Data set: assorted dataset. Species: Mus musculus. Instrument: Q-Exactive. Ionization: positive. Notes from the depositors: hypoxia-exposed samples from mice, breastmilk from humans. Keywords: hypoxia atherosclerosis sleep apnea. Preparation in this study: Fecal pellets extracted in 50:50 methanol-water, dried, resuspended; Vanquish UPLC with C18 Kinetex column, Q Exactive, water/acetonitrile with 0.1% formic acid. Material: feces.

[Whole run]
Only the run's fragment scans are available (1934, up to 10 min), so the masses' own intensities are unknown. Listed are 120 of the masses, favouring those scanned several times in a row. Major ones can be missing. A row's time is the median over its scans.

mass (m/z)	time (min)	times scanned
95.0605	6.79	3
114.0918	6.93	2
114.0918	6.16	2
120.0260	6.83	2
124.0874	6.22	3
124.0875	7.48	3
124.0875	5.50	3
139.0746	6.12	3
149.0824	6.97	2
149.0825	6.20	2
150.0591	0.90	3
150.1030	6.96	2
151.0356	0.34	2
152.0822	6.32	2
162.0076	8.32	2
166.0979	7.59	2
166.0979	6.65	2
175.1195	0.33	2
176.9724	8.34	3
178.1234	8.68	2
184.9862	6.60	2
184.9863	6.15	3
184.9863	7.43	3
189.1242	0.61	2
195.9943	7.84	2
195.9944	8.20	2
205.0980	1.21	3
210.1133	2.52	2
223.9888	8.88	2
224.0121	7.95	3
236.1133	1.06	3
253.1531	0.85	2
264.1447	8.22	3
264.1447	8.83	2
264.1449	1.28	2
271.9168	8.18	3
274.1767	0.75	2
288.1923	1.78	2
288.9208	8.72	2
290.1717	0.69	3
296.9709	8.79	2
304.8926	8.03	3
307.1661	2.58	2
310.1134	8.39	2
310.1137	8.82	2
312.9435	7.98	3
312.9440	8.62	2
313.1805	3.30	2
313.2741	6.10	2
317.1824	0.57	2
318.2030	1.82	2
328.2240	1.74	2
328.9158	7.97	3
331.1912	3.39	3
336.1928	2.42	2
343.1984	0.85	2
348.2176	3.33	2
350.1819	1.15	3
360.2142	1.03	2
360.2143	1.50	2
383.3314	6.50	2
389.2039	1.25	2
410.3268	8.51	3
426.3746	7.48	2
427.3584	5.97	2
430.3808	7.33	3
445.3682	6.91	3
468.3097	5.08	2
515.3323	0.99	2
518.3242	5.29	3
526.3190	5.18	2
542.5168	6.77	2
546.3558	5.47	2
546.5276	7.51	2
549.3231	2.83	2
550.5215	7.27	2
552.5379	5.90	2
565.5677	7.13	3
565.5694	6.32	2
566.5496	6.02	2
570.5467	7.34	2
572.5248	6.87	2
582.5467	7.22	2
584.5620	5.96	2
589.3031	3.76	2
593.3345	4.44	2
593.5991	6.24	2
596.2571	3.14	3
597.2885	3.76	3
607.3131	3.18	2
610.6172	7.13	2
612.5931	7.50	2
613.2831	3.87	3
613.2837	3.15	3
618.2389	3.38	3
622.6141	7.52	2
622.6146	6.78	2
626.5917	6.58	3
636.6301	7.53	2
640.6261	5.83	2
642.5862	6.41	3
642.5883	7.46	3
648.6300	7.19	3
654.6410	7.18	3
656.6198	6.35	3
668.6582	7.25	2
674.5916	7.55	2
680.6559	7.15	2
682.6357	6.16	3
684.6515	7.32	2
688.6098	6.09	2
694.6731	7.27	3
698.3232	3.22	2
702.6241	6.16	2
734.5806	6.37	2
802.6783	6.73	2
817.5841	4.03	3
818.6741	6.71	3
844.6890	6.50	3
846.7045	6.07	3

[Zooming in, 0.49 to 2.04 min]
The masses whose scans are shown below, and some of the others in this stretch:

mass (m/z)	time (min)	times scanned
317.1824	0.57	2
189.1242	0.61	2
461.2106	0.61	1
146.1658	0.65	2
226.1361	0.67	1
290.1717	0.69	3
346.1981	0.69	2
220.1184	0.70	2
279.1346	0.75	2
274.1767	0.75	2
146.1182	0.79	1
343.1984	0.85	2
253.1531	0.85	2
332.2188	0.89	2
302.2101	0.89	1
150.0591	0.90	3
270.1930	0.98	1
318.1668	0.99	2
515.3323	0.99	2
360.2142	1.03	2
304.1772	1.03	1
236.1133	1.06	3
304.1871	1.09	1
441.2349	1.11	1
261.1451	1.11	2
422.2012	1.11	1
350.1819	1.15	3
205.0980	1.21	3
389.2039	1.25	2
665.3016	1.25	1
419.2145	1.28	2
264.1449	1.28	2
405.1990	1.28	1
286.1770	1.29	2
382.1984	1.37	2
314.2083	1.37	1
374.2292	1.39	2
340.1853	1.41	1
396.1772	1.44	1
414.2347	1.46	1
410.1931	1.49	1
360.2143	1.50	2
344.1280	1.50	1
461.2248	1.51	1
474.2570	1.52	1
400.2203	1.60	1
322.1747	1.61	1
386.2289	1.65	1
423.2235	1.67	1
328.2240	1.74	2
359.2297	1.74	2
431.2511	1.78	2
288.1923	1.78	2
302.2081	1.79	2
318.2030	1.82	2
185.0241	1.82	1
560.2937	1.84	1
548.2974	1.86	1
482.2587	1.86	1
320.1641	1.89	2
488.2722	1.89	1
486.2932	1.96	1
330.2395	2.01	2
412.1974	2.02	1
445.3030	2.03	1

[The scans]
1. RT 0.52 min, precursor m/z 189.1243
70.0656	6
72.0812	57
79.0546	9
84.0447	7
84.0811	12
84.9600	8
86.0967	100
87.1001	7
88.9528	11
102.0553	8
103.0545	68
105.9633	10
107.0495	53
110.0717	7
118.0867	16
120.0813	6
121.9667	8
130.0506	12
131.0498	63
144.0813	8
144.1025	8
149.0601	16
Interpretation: Ion C8H17N2O3+, likely [M+H]+ of C8H16N2O3; structure open. Likely class: Carboxylic acids and derivatives.
Assigned peaks:
- 70.0656: C4H8N+
- 72.0812: C4H10N+
- 79.0546: C6H7+
- 84.0447: C4H6NO+
- 84.0811: C5H10N+
- 86.0967: C5H12N+
- 102.0553: C4H8NO2+
- 107.0495: C7H7O+
- 118.0867: C5H12NO2+
- 130.0506: C5H8NO3+
- 144.1025: C7H14NO2+

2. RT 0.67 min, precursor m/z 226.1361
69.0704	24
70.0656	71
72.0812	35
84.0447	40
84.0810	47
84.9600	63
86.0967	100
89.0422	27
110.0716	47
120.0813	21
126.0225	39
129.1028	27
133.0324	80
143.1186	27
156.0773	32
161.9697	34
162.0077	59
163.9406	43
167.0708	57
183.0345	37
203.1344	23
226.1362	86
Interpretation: Fragments with one fitting formula: 120.0813 C8H10N+, 110.0716 C5H8N3+, 86.0967 C5H12N+, 84.0810 C5H10N+, 72.0812 C4H10N+, 70.0656 C4H8N+, 69.0704 C5H9+. Commonly read as 120.0813 (phenylalanine immonium), 110.0716 (histidine immonium), 86.0967 (leucine or isoleucine immonium), though other structures fit.

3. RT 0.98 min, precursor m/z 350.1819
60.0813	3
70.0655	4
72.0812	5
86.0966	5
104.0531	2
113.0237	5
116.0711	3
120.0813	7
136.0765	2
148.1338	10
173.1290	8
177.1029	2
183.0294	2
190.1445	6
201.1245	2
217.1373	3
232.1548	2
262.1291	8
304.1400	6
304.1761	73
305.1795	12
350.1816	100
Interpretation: Tentative composition C15H28NO8+.
Assigned peaks:
- 70.0655: C4H8N+
- 72.0812: C4H10N+
- 86.0966: C5H12N+
- 113.0237: C5H5O3+
- 120.0813: C8H10N+
- 148.1338: C7H18NO2+
- 190.1445: C9H20NO3+
- 262.1291: C11H20NO6+
- 304.1400: C13H22NO7+
- 304.1761: C14H26NO6+
- 350.1816: precursor

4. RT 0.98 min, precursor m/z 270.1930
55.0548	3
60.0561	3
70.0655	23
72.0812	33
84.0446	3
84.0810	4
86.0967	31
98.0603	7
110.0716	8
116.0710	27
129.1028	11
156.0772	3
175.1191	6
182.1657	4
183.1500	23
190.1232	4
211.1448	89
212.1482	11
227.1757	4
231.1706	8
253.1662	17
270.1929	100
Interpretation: Ion C12H24N5O2+, likely [M+H]+ of C12H23N5O2; structure open. Likely class: Carboxylic acids and derivatives.
Assigned peaks:
- 70.0655: C4H8N+
- 72.0812: C4H10N+
- 84.0810: C5H10N+
- 86.0967: C5H12N+
- 98.0603: C5H8NO+
- 110.0716: C5H8N3+
- 116.0710: C5H10NO2+
- 129.1028: C6H13N2O+
- 175.1191: C6H15N4O2+
- 182.1657: C10H20N3+
- 183.1500: C10H19N2O+
- 211.1448: C11H19N2O2+
- 253.1662: C12H21N4O2+
- 270.1929: precursor
Ranked candidates for C12H23N5O2 [M+H]+:
- cyclo(L-Leu-Arg), CC(C)CC1NC(=O)C(CCCNC(=N)N)NC1=O: 0.36
- CCC(C)C1NC(=O)C(CCCNC(=N)N)NC1=O (in silico): 0.08
- other: 0.56

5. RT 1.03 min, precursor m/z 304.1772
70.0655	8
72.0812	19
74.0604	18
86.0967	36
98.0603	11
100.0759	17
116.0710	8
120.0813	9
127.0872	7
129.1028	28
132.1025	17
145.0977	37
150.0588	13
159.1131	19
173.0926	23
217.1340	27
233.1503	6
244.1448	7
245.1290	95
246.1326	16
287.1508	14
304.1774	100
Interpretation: Tentative composition C15H22N5O2+.
Assigned peaks:
- 70.0655: C4H8N+
- 72.0812: C4H10N+
- 74.0604: C3H8NO+
- 86.0967: C5H12N+
- 98.0603: C5H8NO+
- 100.0759: C5H10NO+
- 116.0710: C5H10NO2+
- 120.0813: C8H10N+
- 127.0872: C6H11N2O+
- 129.1028: C6H13N2O+
- 132.1025: C6H14NO2+
- 145.0977: C6H13N2O2+
- 159.1131: C7H15N2O2+
- 217.1340: C13H17N2O+
- 244.1448: C14H18N3O+
- 245.1290: C14H17N2O2+
- 287.1508: C15H19N4O2+
- 304.1774: precursor

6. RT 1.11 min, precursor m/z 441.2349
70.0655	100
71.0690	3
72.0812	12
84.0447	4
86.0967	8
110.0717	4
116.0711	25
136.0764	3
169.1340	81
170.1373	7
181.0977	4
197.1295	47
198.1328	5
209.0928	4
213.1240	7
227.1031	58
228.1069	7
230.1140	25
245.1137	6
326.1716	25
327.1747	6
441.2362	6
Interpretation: Ion C20H33N4O7+, likely [M+H]+ of C20H32N4O7; structure open.
Assigned peaks:
- 70.0655: C4H8N+
- 72.0812: C4H10N+
- 86.0967: C5H12N+
- 116.0711: C5H10NO2+
- 169.1340: C9H17N2O+
- 181.0977: C9H13N2O2+
- 197.1295: C10H17N2O2+
- 209.0928: C10H13N2O3+
- 213.1240: C10H17N2O3+
- 227.1031: C10H15N2O4+
- 230.1140: C9H16N3O4+
- 245.1137: C10H17N2O5+
- 326.1716: C15H24N3O5+
- 441.2362: precursor
Ranked candidates for C20H32N4O7 [M+H]+:
- CC(C)C(NC(=O)C1CCCN1)C(=O)NC(CCC(=O)O)C(=O)N1CCCC1C(=O)O (in silico): 0.22
- other: 0.78

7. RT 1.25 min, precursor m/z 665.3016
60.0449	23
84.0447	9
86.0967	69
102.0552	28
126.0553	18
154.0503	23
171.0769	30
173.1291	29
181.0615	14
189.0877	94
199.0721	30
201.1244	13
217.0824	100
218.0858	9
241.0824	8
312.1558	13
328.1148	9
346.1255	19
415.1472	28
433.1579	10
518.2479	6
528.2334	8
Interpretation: Ion C26H45N6O14+, likely [M+H]+ of C26H44N6O14; structure open.
Assigned peaks:
- 60.0449: C2H6NO+
- 84.0447: C4H6NO+
- 86.0967: C5H12N+
- 102.0552: C4H8NO2+
- 126.0553: C6H8NO2+
- 154.0503: C7H8NO3+
- 171.0769: C7H11N2O3+
- 173.1291: C8H17N2O2+
- 181.0615: C8H9N2O3+
- 189.0877: C7H13N2O4+
- 199.0721: C8H11N2O4+
- 201.1244: C9H17N2O3+
- 217.0824: C8H13N2O5+
- 241.0824: C10H13N2O5+
- 312.1558: C14H22N3O5+
- 328.1148: C13H18N3O7+
- 346.1255: C13H20N3O8+

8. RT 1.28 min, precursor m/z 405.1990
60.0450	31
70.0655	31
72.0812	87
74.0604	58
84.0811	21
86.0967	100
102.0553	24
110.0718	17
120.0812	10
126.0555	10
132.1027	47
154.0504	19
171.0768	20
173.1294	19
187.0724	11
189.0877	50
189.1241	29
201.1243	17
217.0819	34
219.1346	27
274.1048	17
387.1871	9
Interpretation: Ion C16H29N4O8+, likely [M+H]+ of C16H28N4O8; structure open. Likely class: Polypeptides.
Assigned peaks:
- 60.0450: C2H6NO+
- 70.0655: C4H8N+
- 72.0812: C4H10N+
- 74.0604: C3H8NO+
- 84.0811: C5H10N+
- 86.0967: C5H12N+
- 102.0553: C4H8NO2+
- 110.0718: C5H8N3+
- 120.0812: C8H10N+
- 126.0555: C6H8NO2+
- 132.1027: C6H14NO2+
- 154.0504: C7H8NO3+
- 171.0768: C7H11N2O3+
- 173.1294: C8H17N2O2+
- 187.0724: C7H11N2O4+
- 189.0877: C7H13N2O4+
- 189.1241: C8H17N2O3+
- 201.1243: C9H17N2O3+
- 217.0819: C8H13N2O5+
- 219.1346: C9H19N2O4+
- 274.1048: C10H16N3O6+
- 387.1871: C16H27N4O7+

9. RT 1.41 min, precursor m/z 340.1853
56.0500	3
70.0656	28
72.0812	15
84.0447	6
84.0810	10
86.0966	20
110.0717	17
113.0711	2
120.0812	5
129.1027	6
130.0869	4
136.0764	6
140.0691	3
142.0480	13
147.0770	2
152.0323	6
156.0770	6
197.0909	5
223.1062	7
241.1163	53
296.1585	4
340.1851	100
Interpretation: Ion C14H27N3NaO5+, likely [M+Na]+ of C14H27N3O5; structure open.
Assigned peaks:
- 56.0500: C3H6N+
- 70.0656: C4H8N+
- 72.0812: C4H10N+
- 84.0447: C4H6NO+
- 84.0810: C5H10N+
- 86.0966: C5H12N+
- 110.0717: C5H8N3+
- 113.0711: C5H9N2O+
- 120.0812: C8H10N+
- 129.1027: C6H13N2O+
- 130.0869: C6H12NO2+
- 136.0764: C8H10NO+
- 140.0691: C5H11NNaO2+
- 142.0480: C4H9NNaO3+
- 152.0323: C5H7NNaO3+
- 156.0770: C6H10N3O2+
- 197.0909: C7H14N2NaO3+
- 223.1062: C9H16N2NaO3+
- 241.1163: C9H18N2NaO4+
- 296.1585: C12H23N3NaO4+
- 340.1851: precursor

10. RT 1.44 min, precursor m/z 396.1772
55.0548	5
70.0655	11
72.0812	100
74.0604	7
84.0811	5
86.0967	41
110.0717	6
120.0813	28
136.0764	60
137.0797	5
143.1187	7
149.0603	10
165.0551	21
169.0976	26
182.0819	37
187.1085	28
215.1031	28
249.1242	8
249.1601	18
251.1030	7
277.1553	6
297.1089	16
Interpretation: Ion C18H26N3O7+, likely [M+H]+ of C18H25N3O7; structure open. Likely class: Polypeptides.
Assigned peaks:
- 55.0548: C4H7+
- 70.0655: C4H8N+
- 72.0812: C4H10N+
- 74.0604: C3H8NO+
- 84.0811: C5H10N+
- 86.0967: C5H12N+
- 110.0717: C5H8N3+
- 120.0813: C8H10N+
- 136.0764: C8H10NO+
- 143.1187: C7H15N2O+
- 149.0603: C9H9O2+
- 165.0551: C9H9O3+
- 169.0976: C8H13N2O2+
- 182.0819: C9H12NO3+
- 187.1085: C8H15N2O3+
- 215.1031: C9H15N2O4+
- 249.1242: C13H17N2O3+
- 249.1601: C14H21N2O2+
- 251.1030: C12H15N2O4+
- 277.1553: C15H21N2O3+
- 297.1089: C13H17N2O6+
Ranked candidates for C18H25N3O7 [M+H]+:
- Val-Asp-Tyr, CC(C)C(N)C(=O)NC(CC(=O)O)C(=O)NC(Cc1ccc(O)cc1)C(=O)O: 0.49
- other: 0.51

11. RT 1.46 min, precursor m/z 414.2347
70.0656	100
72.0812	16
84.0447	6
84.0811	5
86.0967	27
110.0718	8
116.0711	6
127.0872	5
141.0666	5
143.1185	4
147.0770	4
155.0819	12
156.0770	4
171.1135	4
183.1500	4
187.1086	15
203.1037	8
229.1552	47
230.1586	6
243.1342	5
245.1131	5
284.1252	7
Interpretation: Ion C18H32N5O6+, likely [M+H]+ of C18H31N5O6; structure open.
Assigned peaks:
- 70.0656: C4H8N+
- 72.0812: C4H10N+
- 84.0447: C4H6NO+
- 84.0811: C5H10N+
- 86.0967: C5H12N+
- 110.0718: C5H8N3+
- 116.0711: C5H10NO2+
- 127.0872: C6H11N2O+
- 141.0666: C6H9N2O2+
- 143.1185: C7H15N2O+
- 147.0770: C5H11N2O3+
- 155.0819: C7H11N2O2+
- 156.0770: C6H10N3O2+
- 183.1500: C10H19N2O+
- 187.1086: C8H15N2O3+
- 203.1037: C8H15N2O4+
- 229.1552: C11H21N2O3+
- 243.1342: C11H19N2O4+
- 245.1131: C10H17N2O5+
- 284.1252: C12H18N3O5+

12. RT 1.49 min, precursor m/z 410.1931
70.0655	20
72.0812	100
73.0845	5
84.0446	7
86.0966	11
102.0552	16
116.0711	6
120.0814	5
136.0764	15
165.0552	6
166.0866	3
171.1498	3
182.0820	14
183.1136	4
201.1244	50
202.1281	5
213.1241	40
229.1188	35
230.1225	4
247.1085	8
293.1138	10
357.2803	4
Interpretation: Ion C19H28N3O7+, likely [M+H]+ of C19H27N3O7; structure open. Likely class: Polypeptides.
Assigned peaks:
- 70.0655: C4H8N+
- 72.0812: C4H10N+
- 84.0446: C4H6NO+
- 86.0966: C5H12N+
- 102.0552: C4H8NO2+
- 116.0711: C5H10NO2+
- 120.0814: C8H10N+
- 136.0764: C8H10NO+
- 165.0552: C9H9O3+
- 182.0820: C9H12NO3+
- 201.1244: C9H17N2O3+
- 213.1241: C10H17N2O3+
- 229.1188: C10H17N2O4+
- 247.1085: C13H15N2O3+
- 293.1138: C14H17N2O5+
Ranked candidates for C19H27N3O7 [M+H]+:
- Val-Glu-Tyr, CC(C)C(N)C(=O)NC(CCC(=O)O)C(=O)NC(Cc1ccc(O)cc1)C(=O)O: 0.48
- Glu-Val-Tyr, CC(C)C(NC(=O)C(N)CCC(=O)O)C(=O)NC(Cc1ccc(O)cc1)C(=O)O: 0.08
- other: 0.44

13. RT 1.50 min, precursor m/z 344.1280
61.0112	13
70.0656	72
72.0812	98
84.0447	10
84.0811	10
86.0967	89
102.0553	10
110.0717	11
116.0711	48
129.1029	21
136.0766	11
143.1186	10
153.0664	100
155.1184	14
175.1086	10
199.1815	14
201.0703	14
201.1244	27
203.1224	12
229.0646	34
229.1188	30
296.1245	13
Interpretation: Precursor loses CH4S to 296.1245. Fragments with one fitting formula: 155.1184 C8H15N2O+, 153.0664 C7H9N2O2+, 143.1186 C7H15N2O+, 136.0766 C8H10NO+, 129.1029 C6H13N2O+, 116.0711 C5H10NO2+, 110.0717 C5H8N3+, 102.0553 C4H8NO2+, 86.0967 C5H12N+, 84.0811 C5H10N+, 84.0447 C4H6NO+, 72.0812 C4H10N+, 70.0656 C4H8N+. Commonly read as 86.0967 (leucine or isoleucine immonium), 70.0656 (proline immonium), though other structures fit. Ranked ion formulas (unconfirmed): C14H22N3O5S+, score 0.49.

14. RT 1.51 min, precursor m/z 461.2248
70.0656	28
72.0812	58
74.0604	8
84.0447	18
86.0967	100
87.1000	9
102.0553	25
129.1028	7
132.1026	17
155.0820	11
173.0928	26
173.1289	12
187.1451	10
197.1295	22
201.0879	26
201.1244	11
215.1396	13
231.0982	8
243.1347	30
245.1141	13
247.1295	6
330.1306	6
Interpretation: Ion C19H33N4O9+, likely [M+H]+ of C19H32N4O9; structure open. Likely class: Polypeptides.
Assigned peaks:
- 70.0656: C4H8N+
- 72.0812: C4H10N+
- 74.0604: C3H8NO+
- 84.0447: C4H6NO+
- 86.0967: C5H12N+
- 102.0553: C4H8NO2+
- 129.1028: C6H13N2O+
- 132.1026: C6H14NO2+
- 155.0820: C7H11N2O2+
- 173.0928: C7H13N2O3+
- 173.1289: C8H17N2O2+
- 187.1451: C9H19N2O2+
- 197.1295: C10H17N2O2+
- 201.0879: C8H13N2O4+
- 201.1244: C9H17N2O3+
- 215.1396: C10H19N2O3+
- 231.0982: C9H15N2O5+
- 243.1347: C11H19N2O4+
- 245.1141: C10H17N2O5+
- 247.1295: C10H19N2O5+
- 330.1306: C13H20N3O7+

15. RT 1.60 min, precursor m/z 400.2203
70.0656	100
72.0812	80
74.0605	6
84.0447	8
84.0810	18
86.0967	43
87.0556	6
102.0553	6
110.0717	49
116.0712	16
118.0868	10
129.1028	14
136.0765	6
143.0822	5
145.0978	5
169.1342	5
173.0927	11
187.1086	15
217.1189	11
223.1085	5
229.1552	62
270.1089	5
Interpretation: Fragments with one fitting formula: 173.0927 C7H13N2O3+, 143.0822 C6H11N2O2+, 136.0765 C8H10NO+, 129.1028 C6H13N2O+, 118.0868 C5H12NO2+, 116.0712 C5H10NO2+, 110.0717 C5H8N3+, 102.0553 C4H8NO2+, 87.0556 C3H7N2O+, 86.0967 C5H12N+, 84.0810 C5H10N+, 84.0447 C4H6NO+, 74.0605 C3H8NO+, 72.0812 C4H10N+, 70.0656 C4H8N+. Commonly read as 110.0717 (histidine immonium), 86.0967 (leucine or isoleucine immonium), 84.0810 (lysine or pipecolate immonium), though other structures fit. Ranked ion formulas (unconfirmed): C17H30N5O6+, score 0.16.

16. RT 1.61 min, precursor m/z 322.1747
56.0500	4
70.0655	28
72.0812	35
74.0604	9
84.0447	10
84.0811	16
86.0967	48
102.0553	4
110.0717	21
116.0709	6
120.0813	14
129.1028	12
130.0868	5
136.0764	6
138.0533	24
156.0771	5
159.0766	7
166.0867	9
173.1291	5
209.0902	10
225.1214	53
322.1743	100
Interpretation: Ion C14H25N3NaO4+, likely [M+Na]+ of C14H25N3O4; structure open.
Assigned peaks:
- 56.0500: C3H6N+
- 70.0655: C4H8N+
- 72.0812: C4H10N+
- 74.0604: C3H8NO+
- 84.0447: C4H6NO+
- 84.0811: C5H10N+
- 86.0967: C5H12N+
- 102.0553: C4H8NO2+
- 110.0717: C5H8N3+
- 116.0709: C5H10NO2+
- 120.0813: C8H10N+
- 129.1028: C6H13N2O+
- 130.0868: C6H12NO2+
- 136.0764: C8H10NO+
- 138.0533: C5H9NNaO2+
- 156.0771: C6H10N3O2+
- 159.0766: C6H11N2O3+
- 166.0867: C9H12NO2+
- 173.1291: C8H17N2O2+
- 209.0902: C8H14N2NaO3+
- 225.1214: C9H18N2NaO3+
- 322.1743: precursor
Ranked candidates for C14H25N3O4 [M+Na]+:
- Leu-Ala-Pro, CC(C)CC(N)C(=O)NC(C)C(=O)N1CCCC1C(=O)O: 0.16
- Ile-Ala-Pro, CCC(C)C(N)C(=O)NC(C)C(=O)N1CCCC1C(=O)O: 0.15
- other: 0.69

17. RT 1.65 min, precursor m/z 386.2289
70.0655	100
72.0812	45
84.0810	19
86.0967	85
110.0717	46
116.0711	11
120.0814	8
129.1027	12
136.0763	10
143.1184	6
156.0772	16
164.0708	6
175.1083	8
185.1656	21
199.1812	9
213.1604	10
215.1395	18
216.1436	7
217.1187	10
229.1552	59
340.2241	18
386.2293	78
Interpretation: Ion C18H32N3O6+, likely [M+H]+ of C18H31N3O6; structure open.
Assigned peaks:
- 70.0655: C4H8N+
- 72.0812: C4H10N+
- 84.0810: C5H10N+
- 86.0967: C5H12N+
- 110.0717: C5H8N3+
- 116.0711: C5H10NO2+
- 120.0814: C8H10N+
- 129.1027: C6H13N2O+
- 136.0763: C8H10NO+
- 143.1184: C7H15N2O+
- 156.0772: C6H10N3O2+
- 164.0708: C9H10NO2+
- 175.1083: C7H15N2O3+
- 185.1656: C10H21N2O+
- 199.1812: C11H23N2O+
- 213.1604: C11H21N2O2+
- 215.1395: C10H19N2O3+
- 217.1187: C9H17N2O4+
- 229.1552: C11H21N2O3+
- 340.2241: C17H30N3O4+
- 386.2293: precursor

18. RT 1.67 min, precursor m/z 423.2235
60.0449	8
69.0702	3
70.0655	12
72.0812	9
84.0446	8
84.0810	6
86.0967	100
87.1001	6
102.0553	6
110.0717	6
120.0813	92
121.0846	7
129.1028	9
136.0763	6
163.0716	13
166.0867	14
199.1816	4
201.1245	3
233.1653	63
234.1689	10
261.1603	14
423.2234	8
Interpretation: Ion C20H31N4O6+, likely [M+H]+ of C20H30N4O6; structure open.
Assigned peaks:
- 60.0449: C2H6NO+
- 70.0655: C4H8N+
- 72.0812: C4H10N+
- 84.0446: C4H6NO+
- 84.0810: C5H10N+
- 86.0967: C5H12N+
- 102.0553: C4H8NO2+
- 110.0717: C5H8N3+
- 120.0813: C8H10N+
- 129.1028: C6H13N2O+
- 136.0763: C8H10NO+
- 163.0716: C5H11N2O4+
- 166.0867: C9H12NO2+
- 199.1816: C11H23N2O+
- 233.1653: C14H21N2O+
- 261.1603: C15H21N2O2+
- 423.2234: precursor

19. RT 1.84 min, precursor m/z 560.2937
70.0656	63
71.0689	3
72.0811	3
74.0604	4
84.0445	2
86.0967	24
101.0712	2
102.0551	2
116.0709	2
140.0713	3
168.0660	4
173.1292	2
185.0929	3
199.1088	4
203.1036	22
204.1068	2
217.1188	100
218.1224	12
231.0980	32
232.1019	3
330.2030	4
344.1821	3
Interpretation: Ion C24H42N5O10+, likely [M+H]+ of C24H41N5O10; structure open. Likely class: Polypeptides.
Assigned peaks:
- 70.0656: C4H8N+
- 86.0967: C5H12N+
- 168.0660: C8H10NO3+
- 203.1036: C8H15N2O4+
- 217.1188: C9H17N2O4+
- 231.0980: C9H15N2O5+
Ranked candidates for C24H41N5O10 [M+H]+:
- CCC(C)C(NC(=O)C(CCC(=O)O)NC(=O)C(N)C(C)O)C(=O)N1CCCC1C(=O)NC(C(=O)O)C(C)O (in silico): 0.20
- other: 0.80

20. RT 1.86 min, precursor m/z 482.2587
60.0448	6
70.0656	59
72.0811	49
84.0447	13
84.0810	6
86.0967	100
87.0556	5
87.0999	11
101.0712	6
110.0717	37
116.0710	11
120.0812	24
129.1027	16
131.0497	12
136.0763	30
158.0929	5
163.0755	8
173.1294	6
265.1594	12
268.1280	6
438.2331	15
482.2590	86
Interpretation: Ion C20H37N5NaO7+, likely [M+Na]+ of C20H37N5O7; structure open. This ion alone may not settle the call.
Assigned peaks:
- 60.0448: C2H6NO+
- 70.0656: C4H8N+
- 72.0811: C4H10N+
- 84.0447: C4H6NO+
- 84.0810: C5H10N+
- 86.0967: C5H12N+
- 87.0556: C3H7N2O+
- 101.0712: C4H9N2O+
- 110.0717: C5H8N3+
- 116.0710: C5H10NO2+
- 120.0812: C8H10N+
- 129.1027: C6H13N2O+
- 131.0497: C9H7O+
- 136.0763: C8H10NO+
- 158.0929: C6H12N3O2+
- 163.0755: C10H11O2+
- 173.1294: C8H17N2O2+
- 268.1280: C10H19N3NaO4+
- 438.2331: C18H33N5NaO6+
- 482.2590: precursor

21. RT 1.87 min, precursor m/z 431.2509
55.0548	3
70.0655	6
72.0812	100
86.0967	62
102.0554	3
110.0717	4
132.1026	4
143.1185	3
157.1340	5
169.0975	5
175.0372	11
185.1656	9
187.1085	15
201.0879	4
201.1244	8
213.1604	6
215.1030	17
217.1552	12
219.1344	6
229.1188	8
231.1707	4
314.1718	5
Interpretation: Ion C19H35N4O7+, likely [M+H]+ of C19H34N4O7; structure open.
Assigned peaks:
- 70.0655: C4H8N+
- 72.0812: C4H10N+
- 86.0967: C5H12N+
- 110.0717: C5H8N3+
- 157.1340: C8H17N2O+
- 169.0975: C8H13N2O2+
- 185.1656: C10H21N2O+
- 187.1085: C8H15N2O3+
- 201.0879: C8H13N2O4+
- 201.1244: C9H17N2O3+
- 213.1604: C11H21N2O2+
- 215.1030: C9H15N2O4+
- 217.1552: C10H21N2O3+
- 219.1344: C9H19N2O4+
- 229.1188: C10H17N2O4+
- 231.1707: C11H23N2O3+
- 314.1718: C14H24N3O5+

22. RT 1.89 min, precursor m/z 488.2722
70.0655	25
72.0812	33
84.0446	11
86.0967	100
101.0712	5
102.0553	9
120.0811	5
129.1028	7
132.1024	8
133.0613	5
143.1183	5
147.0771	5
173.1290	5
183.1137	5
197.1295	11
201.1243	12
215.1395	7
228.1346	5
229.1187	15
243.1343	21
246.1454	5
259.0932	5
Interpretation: Composition C21H38N5O8+; not identified further.
Assigned peaks:
- 70.0655: C4H8N+
- 72.0812: C4H10N+
- 84.0446: C4H6NO+
- 86.0967: C5H12N+
- 101.0712: C4H9N2O+
- 102.0553: C4H8NO2+
- 120.0811: C8H10N+
- 129.1028: C6H13N2O+
- 132.1024: C6H14NO2+
- 133.0613: C4H9N2O3+
- 143.1183: C7H15N2O+
- 147.0771: C5H11N2O3+
- 173.1290: C8H17N2O2+
- 183.1137: C9H15N2O2+
- 197.1295: C10H17N2O2+
- 201.1243: C9H17N2O3+
- 215.1395: C10H19N2O3+
- 228.1346: C10H18N3O3+
- 229.1187: C10H17N2O4+
- 243.1343: C11H19N2O4+
- 246.1454: C10H20N3O4+
- 259.0932: C10H15N2O6+

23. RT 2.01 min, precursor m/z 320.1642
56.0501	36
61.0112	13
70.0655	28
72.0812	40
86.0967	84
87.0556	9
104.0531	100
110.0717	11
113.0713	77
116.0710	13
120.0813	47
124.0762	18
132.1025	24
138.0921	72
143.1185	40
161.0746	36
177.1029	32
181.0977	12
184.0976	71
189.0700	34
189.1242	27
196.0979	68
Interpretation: Ion C13H26N3O4S+, likely [M+H]+ of C13H25N3O4S; structure open. Likely class: Carboxylic acids and derivatives.
Assigned peaks:
- 56.0501: C3H6N+
- 61.0112: C2H5S+
- 70.0655: C4H8N+
- 72.0812: C4H10N+
- 86.0967: C5H12N+
- 87.0556: C3H7N2O+
- 104.0531: C4H10NS+
- 110.0717: C5H8N3+
- 113.0713: C5H9N2O+
- 116.0710: C5H10NO2+
- 120.0813: C8H10N+
- 124.0762: C7H10NO+
- 132.1025: C6H14NO2+
- 138.0921: C8H12NO+
- 143.1185: C7H15N2O+
- 161.0746: C6H13N2OS+
- 177.1029: C10H13N2O+
- 181.0977: C9H13N2O2+
- 184.0976: C9H14NO3+
- 189.0700: C7H13N2O2S+
- 189.1242: C8H17N2O3+
- 196.0979: C10H14NO3+

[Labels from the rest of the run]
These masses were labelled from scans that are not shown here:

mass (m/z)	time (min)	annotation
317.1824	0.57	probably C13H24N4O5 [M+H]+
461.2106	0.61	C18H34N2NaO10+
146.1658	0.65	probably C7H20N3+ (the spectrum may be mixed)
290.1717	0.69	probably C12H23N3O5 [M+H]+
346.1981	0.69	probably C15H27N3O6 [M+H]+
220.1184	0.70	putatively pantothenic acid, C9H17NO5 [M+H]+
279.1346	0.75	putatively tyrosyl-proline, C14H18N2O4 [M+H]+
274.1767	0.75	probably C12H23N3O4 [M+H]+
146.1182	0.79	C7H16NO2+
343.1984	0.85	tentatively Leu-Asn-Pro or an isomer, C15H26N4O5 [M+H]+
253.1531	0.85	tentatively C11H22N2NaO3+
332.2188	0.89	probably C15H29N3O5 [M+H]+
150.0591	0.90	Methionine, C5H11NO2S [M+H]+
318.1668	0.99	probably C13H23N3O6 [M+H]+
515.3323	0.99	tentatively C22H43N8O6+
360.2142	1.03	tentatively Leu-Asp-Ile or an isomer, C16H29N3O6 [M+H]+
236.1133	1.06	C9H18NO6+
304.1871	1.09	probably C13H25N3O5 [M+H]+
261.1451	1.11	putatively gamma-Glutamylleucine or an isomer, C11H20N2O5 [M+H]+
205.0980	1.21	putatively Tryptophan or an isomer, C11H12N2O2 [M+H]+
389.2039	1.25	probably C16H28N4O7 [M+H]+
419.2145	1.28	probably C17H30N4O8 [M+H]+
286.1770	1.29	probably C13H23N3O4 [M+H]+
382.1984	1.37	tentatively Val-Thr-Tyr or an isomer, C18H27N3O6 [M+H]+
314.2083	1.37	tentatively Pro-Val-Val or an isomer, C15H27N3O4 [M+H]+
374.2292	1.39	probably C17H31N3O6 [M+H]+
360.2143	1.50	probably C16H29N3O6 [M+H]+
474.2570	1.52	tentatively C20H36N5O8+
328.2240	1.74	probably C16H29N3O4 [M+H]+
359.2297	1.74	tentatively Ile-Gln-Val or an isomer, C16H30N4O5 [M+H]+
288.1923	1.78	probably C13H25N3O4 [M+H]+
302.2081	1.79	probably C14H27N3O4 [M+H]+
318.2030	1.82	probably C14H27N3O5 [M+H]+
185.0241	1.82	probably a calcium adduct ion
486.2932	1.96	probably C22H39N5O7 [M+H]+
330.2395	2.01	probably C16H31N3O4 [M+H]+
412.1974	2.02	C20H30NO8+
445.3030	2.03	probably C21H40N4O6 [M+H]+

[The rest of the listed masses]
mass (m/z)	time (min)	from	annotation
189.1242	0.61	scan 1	probably C8H16N2O3 [M+H]+
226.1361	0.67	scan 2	unassigned
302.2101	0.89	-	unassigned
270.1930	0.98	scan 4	probably C12H23N5O2 [M+H]+
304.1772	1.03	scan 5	tentatively C15H22N5O2+
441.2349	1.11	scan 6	probably C20H32N4O7 [M+H]+
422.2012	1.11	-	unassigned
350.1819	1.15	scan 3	tentatively C15H28NO8+
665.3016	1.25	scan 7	probably C26H44N6O14 [M+H]+
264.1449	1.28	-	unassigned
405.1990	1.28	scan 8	probably C16H28N4O8 [M+H]+
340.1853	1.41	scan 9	probably C14H27N3O5 [M+Na]+
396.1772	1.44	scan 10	probably C18H25N3O7 [M+H]+
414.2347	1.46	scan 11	probably C18H31N5O6 [M+H]+
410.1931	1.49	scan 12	probably C19H27N3O7 [M+H]+
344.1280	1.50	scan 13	unassigned
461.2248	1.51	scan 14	probably C19H32N4O9 [M+H]+
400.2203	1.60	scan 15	unassigned
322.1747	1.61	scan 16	probably C14H25N3O4 [M+Na]+
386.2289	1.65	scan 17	probably C18H31N3O6 [M+H]+
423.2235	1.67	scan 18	probably C20H30N4O6 [M+H]+
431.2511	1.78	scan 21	probably C19H34N4O7 [M+H]+
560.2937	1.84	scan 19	probably C24H41N5O10 [M+H]+
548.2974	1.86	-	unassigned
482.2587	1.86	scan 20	probably C20H37N5O7 [M+Na]+
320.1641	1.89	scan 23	probably C13H25N3O4S [M+H]+
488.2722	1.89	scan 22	C21H38N5O8+